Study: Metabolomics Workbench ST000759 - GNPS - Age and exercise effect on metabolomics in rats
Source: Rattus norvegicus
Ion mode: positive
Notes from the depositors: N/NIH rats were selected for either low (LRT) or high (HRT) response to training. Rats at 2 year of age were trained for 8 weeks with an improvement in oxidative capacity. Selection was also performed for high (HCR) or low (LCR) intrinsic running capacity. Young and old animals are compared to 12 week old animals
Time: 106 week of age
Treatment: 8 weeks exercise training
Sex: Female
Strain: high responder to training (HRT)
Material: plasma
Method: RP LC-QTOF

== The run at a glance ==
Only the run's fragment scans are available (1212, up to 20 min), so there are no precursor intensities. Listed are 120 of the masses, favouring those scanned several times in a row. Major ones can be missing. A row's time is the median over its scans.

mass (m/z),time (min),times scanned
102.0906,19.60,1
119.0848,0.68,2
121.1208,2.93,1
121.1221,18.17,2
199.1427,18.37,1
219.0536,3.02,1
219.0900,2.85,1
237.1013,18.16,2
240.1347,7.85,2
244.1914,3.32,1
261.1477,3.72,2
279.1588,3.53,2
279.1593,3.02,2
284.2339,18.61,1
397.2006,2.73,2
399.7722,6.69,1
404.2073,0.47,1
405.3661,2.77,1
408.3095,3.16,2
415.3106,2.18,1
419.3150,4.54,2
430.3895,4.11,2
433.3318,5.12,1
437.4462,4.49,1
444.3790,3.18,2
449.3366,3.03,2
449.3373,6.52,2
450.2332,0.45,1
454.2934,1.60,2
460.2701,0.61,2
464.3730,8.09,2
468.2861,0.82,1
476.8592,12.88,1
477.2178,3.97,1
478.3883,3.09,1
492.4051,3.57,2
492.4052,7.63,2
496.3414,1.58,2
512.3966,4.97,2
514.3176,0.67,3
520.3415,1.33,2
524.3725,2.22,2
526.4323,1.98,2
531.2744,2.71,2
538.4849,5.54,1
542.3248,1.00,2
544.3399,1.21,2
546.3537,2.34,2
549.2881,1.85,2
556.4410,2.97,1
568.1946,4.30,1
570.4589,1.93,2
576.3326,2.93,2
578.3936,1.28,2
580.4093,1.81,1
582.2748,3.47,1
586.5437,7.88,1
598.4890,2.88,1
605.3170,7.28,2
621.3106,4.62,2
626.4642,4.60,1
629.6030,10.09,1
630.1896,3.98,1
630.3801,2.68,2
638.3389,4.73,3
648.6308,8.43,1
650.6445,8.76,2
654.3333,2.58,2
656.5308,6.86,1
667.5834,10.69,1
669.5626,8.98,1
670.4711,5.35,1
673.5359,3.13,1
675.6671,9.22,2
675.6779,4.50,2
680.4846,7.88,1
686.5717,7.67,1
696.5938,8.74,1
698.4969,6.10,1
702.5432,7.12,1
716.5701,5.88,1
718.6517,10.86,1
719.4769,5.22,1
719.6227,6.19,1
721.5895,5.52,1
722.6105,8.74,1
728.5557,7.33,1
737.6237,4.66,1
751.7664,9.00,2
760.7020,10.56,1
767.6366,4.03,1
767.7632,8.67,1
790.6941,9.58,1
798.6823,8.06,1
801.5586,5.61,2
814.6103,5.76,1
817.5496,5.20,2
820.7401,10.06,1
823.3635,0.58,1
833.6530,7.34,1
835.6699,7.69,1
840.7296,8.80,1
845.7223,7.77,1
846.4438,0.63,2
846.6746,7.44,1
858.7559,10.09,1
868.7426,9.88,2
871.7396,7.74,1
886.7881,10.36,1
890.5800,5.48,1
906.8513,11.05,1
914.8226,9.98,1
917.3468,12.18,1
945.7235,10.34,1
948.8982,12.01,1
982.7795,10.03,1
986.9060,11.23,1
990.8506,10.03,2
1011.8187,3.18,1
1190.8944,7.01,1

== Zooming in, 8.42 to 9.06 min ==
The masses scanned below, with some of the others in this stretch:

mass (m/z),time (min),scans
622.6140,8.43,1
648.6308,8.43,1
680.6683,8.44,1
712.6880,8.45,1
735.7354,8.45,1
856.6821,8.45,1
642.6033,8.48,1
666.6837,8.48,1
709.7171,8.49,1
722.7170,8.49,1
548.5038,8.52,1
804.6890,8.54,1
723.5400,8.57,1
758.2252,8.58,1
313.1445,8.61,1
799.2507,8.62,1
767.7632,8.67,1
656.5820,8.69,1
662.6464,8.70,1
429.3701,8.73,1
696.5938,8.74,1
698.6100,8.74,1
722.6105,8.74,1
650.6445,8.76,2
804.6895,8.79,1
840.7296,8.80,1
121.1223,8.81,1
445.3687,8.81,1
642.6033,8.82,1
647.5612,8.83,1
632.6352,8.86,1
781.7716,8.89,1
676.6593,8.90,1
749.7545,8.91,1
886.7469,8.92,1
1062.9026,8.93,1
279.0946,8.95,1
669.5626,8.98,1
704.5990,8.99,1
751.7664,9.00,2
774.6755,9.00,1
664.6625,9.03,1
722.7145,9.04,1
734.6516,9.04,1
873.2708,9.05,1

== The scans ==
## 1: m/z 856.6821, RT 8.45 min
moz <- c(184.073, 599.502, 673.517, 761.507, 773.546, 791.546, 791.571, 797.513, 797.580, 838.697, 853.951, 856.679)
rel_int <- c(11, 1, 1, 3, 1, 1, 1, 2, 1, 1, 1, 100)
Tentative composition C49H95NO8P+. Estimated probability 0.84.
Peak formulas, by exact mass: m/z 184.073 C5H15NO4P+ | m/z 673.517 C38H74O7P+ | m/z 856.679 C49H95NO8P+ (precursor)

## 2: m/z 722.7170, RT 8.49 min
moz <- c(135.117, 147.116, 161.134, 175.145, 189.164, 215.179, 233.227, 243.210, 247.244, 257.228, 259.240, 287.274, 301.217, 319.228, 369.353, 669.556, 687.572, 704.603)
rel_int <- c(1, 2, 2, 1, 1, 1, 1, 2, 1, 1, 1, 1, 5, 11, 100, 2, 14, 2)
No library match. Tentative formulas, best first: C50H92NO+, score 0.78. The first would be C50H88O as [M+NH4]+.

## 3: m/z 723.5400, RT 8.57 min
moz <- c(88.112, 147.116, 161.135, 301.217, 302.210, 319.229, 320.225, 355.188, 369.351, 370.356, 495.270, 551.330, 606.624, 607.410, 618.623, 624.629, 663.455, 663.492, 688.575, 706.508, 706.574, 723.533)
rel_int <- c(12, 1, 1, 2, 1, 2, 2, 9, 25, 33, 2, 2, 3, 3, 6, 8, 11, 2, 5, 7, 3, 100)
Tentative composition C47H72NaO4+. Another ion of the same compound would help confirm this. Estimated probability 0.62.
Peak formulas, by exact mass: m/z 301.217 C20H29O2+ | m/z 607.410 C40H56NaO3+ | m/z 723.533 C47H72NaO4+ (precursor)

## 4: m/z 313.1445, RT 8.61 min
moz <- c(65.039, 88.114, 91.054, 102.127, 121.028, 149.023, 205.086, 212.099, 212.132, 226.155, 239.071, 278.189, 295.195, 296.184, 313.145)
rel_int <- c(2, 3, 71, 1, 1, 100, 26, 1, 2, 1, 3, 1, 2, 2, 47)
[M+H]+ of C19H20O4; probably Benzyl butyl phthalate, CCCCOC(=O)c1ccccc1C(=O)OCc1ccccc1 or a near isomer. Estimated probability 0.81.
Peak formulas, by exact mass: m/z 91.054 C7H7+ | m/z 149.023 C8H5O3+ | m/z 205.086 C12H13O3+ | m/z 313.145 C19H21O4+ (precursor)
Possible structures for C19H20O4 [M+H]+ (probability): Benzyl butyl phthalate, CCCCOC(=O)c1ccccc1C(=O)OCc1ccccc1 (0.45) | something else (0.55)

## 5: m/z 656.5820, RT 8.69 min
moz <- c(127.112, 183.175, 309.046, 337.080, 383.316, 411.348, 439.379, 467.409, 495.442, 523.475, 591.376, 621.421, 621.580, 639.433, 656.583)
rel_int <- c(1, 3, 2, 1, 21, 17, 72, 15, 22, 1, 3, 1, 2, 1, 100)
Level 3: TG 36:0 | C39H74O6 | [M+NH4]+.
Peak formulas, by exact mass: m/z 183.175 C12H23O+ | m/z 383.316 C23H43O4+ | m/z 411.348 C25H47O4+ | m/z 439.379 C27H51O4+ | m/z 467.409 C29H55O4+ | m/z 495.442 C31H59O4+ | m/z 656.583 C39H78NO6+ (precursor)

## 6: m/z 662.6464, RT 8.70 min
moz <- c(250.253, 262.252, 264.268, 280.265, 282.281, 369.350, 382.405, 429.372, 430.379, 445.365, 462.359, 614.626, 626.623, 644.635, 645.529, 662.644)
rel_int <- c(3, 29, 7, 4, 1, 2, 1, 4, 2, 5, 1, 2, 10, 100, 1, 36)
Likely formula C43H83NO3 ([M+H]+, ion C43H84NO3+). Estimated probability 0.98.
Peak formulas, by exact mass: m/z 262.252 C18H32N+ | m/z 264.268 C18H34N+ | m/z 280.265 C18H34NO+ | m/z 626.623 C43H80NO+ | m/z 644.635 C43H82NO2+ | m/z 662.644 C43H84NO3+ (precursor)

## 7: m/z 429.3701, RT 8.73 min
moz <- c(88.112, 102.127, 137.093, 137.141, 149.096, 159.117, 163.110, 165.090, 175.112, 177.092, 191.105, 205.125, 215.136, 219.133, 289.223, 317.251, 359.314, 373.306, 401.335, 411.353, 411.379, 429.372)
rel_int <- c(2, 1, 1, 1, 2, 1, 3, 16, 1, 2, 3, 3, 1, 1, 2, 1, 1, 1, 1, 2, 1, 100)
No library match. Tentative formulas, best first: C24H49N2O4+, score 0.83. The first would be C24H48N2O4 as [M+H]+. Under C24H49N2O4+: assigned product ions: 401.335 C22H45N2O4+, 373.306 C20H41N2O4+, 359.314 C21H43O4+, 219.133 C9H19N2O4+, 177.092 C11H13O2+, 175.112 C12H15O+, 165.090 C10H13O2+, 163.110 C11H15O+, 159.117 C12H15+, 149.096 C10H13O+, 102.127 C6H16N+, 88.112 C5H14N+.

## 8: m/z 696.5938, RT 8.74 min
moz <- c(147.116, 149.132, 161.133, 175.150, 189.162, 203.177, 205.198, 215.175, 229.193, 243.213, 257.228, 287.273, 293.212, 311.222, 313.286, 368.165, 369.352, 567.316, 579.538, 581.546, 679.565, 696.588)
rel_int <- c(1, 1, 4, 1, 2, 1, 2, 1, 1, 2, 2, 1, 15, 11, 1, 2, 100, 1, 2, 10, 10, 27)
Likely formula C45H74O4 ([M+NH4]+, ion C45H78NO4+). Estimated probability 0.98.
Peak formulas, by exact mass: m/z 293.212 C18H29O3+ | m/z 311.222 C18H31O4+ | m/z 369.352 C27H45+ | m/z 581.546 C37H73O4+ | m/z 679.565 C45H75O4+ | m/z 696.588 C45H78NO4+ (precursor)

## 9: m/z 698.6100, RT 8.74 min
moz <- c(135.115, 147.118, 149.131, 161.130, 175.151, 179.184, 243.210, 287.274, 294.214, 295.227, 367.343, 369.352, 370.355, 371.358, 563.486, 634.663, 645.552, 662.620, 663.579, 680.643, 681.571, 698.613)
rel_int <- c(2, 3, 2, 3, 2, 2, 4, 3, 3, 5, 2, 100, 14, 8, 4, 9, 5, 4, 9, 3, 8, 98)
Likely formula C45H76O4 ([M+NH4]+, ion C45H80NO4+). Estimated probability 0.91.
Peak formulas, by exact mass: m/z 295.227 C18H31O3+ | m/z 369.352 C27H45+ | m/z 698.613 C45H80NO4+ (precursor)

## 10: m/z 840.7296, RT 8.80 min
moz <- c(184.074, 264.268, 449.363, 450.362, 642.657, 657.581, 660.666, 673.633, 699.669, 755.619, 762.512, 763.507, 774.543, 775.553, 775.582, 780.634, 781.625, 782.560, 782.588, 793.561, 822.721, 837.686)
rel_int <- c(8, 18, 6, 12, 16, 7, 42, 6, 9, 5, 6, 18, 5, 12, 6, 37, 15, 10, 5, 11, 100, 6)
Likely formula C50H97NO8 ([M+H]+, ion C50H98NO8+). Estimated probability 0.92. Class: Sphingolipids. This scan alone may not settle the call.
Peak formulas, by exact mass: m/z 264.268 C18H34N+ | m/z 449.363 C28H49O4+ | m/z 642.657 C44H84NO+ | m/z 660.666 C44H86NO2+ | m/z 673.633 C41H85O6+ | m/z 699.669 C47H87O3+ | m/z 822.721 C50H96NO7+

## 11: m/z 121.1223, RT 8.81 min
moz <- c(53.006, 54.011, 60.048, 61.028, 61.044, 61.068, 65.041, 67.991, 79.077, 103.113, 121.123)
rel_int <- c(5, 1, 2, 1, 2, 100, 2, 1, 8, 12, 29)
Tentative composition C6H17O2+. Some main peaks are unassigned, so the spectrum may be mixed.

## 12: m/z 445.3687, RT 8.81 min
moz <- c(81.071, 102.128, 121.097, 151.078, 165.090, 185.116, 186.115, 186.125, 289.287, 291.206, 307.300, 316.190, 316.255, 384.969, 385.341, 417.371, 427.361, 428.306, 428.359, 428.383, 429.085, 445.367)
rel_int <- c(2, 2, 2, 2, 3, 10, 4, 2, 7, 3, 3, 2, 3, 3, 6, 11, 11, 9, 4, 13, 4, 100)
Tentative composition C29H49O3+.

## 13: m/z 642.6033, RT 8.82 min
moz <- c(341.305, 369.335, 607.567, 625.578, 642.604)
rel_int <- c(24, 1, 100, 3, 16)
Tentative composition C39H80NO5+.
Peak formulas, by exact mass: m/z 341.305 C21H41O3+ | m/z 607.567 C39H75O4+ | m/z 642.604 C39H80NO5+ (precursor)

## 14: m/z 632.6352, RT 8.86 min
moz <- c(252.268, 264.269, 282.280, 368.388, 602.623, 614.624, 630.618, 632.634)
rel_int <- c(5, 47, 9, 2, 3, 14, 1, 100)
Composition C42H82NO2+; not identified further. Estimated probability 1.00. Class: Sphingolipids.
Peak formulas, by exact mass: m/z 252.268 C17H34N+ | m/z 264.269 C18H34N+ | m/z 282.280 C18H36NO+ | m/z 368.388 C24H50NO+ | m/z 602.623 C41H80NO+ | m/z 614.624 C42H80NO+ | m/z 632.634 C42H82NO2+ (precursor)

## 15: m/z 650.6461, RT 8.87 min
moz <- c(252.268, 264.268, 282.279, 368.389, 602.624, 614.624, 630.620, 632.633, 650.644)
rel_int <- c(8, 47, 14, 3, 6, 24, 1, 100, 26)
Level 3: Cer 18:1;O2/24:0 | C42H83NO3 | [M+H]+.
Peak formulas, by exact mass: m/z 252.268 C17H34N+ | m/z 264.268 C18H34N+ | m/z 282.279 C18H36NO+ | m/z 602.624 C41H80NO+ | m/z 614.624 C42H80NO+ | m/z 632.633 C42H82NO2+ | m/z 650.644 C42H84NO3+ (precursor)

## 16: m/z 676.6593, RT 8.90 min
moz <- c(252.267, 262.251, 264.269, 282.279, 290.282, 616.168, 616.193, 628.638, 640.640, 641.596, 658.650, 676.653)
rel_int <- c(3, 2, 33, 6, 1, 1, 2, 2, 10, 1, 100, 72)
Lipid: Cer 18:1;O2/26:1 (C44H85NO3, [M+H]+). Double-bond positions are not determined.
Peak formulas, by exact mass: m/z 264.269 C18H34N+ | m/z 282.279 C18H36NO+ | m/z 640.640 C44H82NO+ | m/z 658.650 C44H84NO2+ | m/z 676.653 C44H86NO3+ (precursor)

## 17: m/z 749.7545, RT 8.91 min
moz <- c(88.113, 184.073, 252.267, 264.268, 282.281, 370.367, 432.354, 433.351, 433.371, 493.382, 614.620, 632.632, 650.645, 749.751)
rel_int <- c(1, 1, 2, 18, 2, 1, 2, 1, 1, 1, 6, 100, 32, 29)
[M+NH4]+ of Cer 48:2;O2, C48H93NO3. Estimated probability 0.91.
Peak formulas, by exact mass: m/z 264.268 C18H34N+ | m/z 632.632 C42H82NO2+ | m/z 650.645 C42H84NO3+ | m/z 749.751 C48H97N2O3+ (precursor)

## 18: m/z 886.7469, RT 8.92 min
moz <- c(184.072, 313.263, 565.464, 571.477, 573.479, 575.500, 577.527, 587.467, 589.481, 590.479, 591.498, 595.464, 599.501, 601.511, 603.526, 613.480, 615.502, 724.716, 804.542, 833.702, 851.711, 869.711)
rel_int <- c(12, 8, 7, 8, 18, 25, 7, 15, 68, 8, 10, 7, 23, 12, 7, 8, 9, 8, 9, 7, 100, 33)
Tentative composition C55H100NO7+.
Peak formulas, by exact mass: m/z 575.500 C37H67O4+ | m/z 587.467 C37H63O5+ | m/z 589.481 C37H65O5+ | m/z 590.479 C36H64NO5+ | m/z 591.498 C37H67O5+ | m/z 599.501 C39H67O4+ | m/z 613.480 C39H65O5+ | m/z 615.502 C39H67O5+ | m/z 724.716 C46H94NO4+ | m/z 833.702 C55H93O5+ | m/z 851.711 C55H95O6+

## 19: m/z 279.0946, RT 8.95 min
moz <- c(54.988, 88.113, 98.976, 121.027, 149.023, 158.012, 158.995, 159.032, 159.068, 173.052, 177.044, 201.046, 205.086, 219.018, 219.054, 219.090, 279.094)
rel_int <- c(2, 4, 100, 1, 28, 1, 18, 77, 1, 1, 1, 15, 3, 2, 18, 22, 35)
Reads as metal adduct ion. Estimated probability 0.62.

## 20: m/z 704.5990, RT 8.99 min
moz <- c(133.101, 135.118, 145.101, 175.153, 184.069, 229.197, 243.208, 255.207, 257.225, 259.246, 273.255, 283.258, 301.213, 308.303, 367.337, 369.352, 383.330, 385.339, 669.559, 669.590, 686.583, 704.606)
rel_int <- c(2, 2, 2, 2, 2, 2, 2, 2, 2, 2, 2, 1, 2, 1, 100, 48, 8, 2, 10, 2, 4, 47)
Probably CE 20:5;O, C47H74O3, as [M+NH4]+. This scan alone may not settle the call. Estimated probability 0.83.
Peak formulas, by exact mass: m/z 367.337 C27H43+ | m/z 369.352 C27H45+ | m/z 383.330 C27H43O+ | m/z 669.559 C47H73O2+

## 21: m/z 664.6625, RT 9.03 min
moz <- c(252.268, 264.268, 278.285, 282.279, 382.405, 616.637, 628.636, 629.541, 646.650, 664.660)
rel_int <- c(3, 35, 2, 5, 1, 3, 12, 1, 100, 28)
Lipid: Cer 18:1;O2/25:0 (C43H85NO3, [M+H]+). Double-bond positions are not determined.
Peak formulas, by exact mass: m/z 264.268 C18H34N+ | m/z 282.279 C18H36NO+ | m/z 628.636 C43H82NO+ | m/z 646.650 C43H84NO2+ | m/z 664.660 C43H86NO3+ (precursor)

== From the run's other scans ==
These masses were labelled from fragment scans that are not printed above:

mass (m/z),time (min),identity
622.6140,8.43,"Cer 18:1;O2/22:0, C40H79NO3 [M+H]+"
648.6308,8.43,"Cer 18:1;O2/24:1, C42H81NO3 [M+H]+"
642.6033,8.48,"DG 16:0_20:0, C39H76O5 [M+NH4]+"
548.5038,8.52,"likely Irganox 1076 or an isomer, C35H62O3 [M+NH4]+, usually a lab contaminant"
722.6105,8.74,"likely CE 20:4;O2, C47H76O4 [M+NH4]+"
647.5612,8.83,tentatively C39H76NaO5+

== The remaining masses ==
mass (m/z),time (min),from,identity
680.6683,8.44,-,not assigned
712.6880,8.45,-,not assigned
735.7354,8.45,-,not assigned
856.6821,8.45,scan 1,tentatively C49H95NO8P+
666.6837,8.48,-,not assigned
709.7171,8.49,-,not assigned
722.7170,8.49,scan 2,not assigned
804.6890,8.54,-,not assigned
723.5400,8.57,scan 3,tentatively C47H72NaO4+
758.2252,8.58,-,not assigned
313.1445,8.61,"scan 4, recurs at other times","likely Benzyl butyl phthalate or an isomer, C19H20O4 [M+H]+, usually a lab contaminant (perhaps background, or a peak's tail)"
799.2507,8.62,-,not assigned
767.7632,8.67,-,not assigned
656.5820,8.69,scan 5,"TG 36:0, C39H74O6 [M+NH4]+"
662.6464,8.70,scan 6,probably C43H83NO3 [M+H]+
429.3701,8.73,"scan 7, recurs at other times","not assigned (perhaps background, or a peak's tail)"
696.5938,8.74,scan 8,probably C45H74O4 [M+NH4]+
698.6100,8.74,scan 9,probably C45H76O4 [M+NH4]+
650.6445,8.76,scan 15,"Cer 18:1;O2/24:0, C42H83NO3 [M+H]+"
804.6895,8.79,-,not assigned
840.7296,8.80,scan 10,probably C50H97NO8 [M+H]+
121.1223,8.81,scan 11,tentatively C6H17O2+ (the spectrum may be mixed)
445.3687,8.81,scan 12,tentatively C29H49O3+
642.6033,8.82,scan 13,tentatively C39H80NO5+
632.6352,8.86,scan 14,C42H82NO2+
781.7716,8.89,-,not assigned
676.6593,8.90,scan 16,"Cer 18:1;O2/26:1, C44H85NO3 [M+H]+"
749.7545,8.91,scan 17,"Cer 48:2;O2, C48H93NO3 [M+NH4]+"
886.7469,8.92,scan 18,tentatively C55H100NO7+
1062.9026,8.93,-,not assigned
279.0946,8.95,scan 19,probably a metal adduct ion
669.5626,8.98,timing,probably [M+H-H2O]+ of the molecule that gives 704.5990 (likely CE 20:5;O)
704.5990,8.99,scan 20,"likely CE 20:5;O, C47H74O3 [M+NH4]+"
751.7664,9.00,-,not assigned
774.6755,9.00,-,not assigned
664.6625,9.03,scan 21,"Cer 18:1;O2/25:0, C43H85NO3 [M+H]+"
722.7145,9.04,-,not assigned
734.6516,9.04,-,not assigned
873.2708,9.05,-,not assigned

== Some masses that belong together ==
- At 8.99 min, 2 masses probably come from one molecule, likely CE 20:5;O (C47H74O3): 704.5990 [M+NH4]+ and 669.5626 [M+H-H2O]+.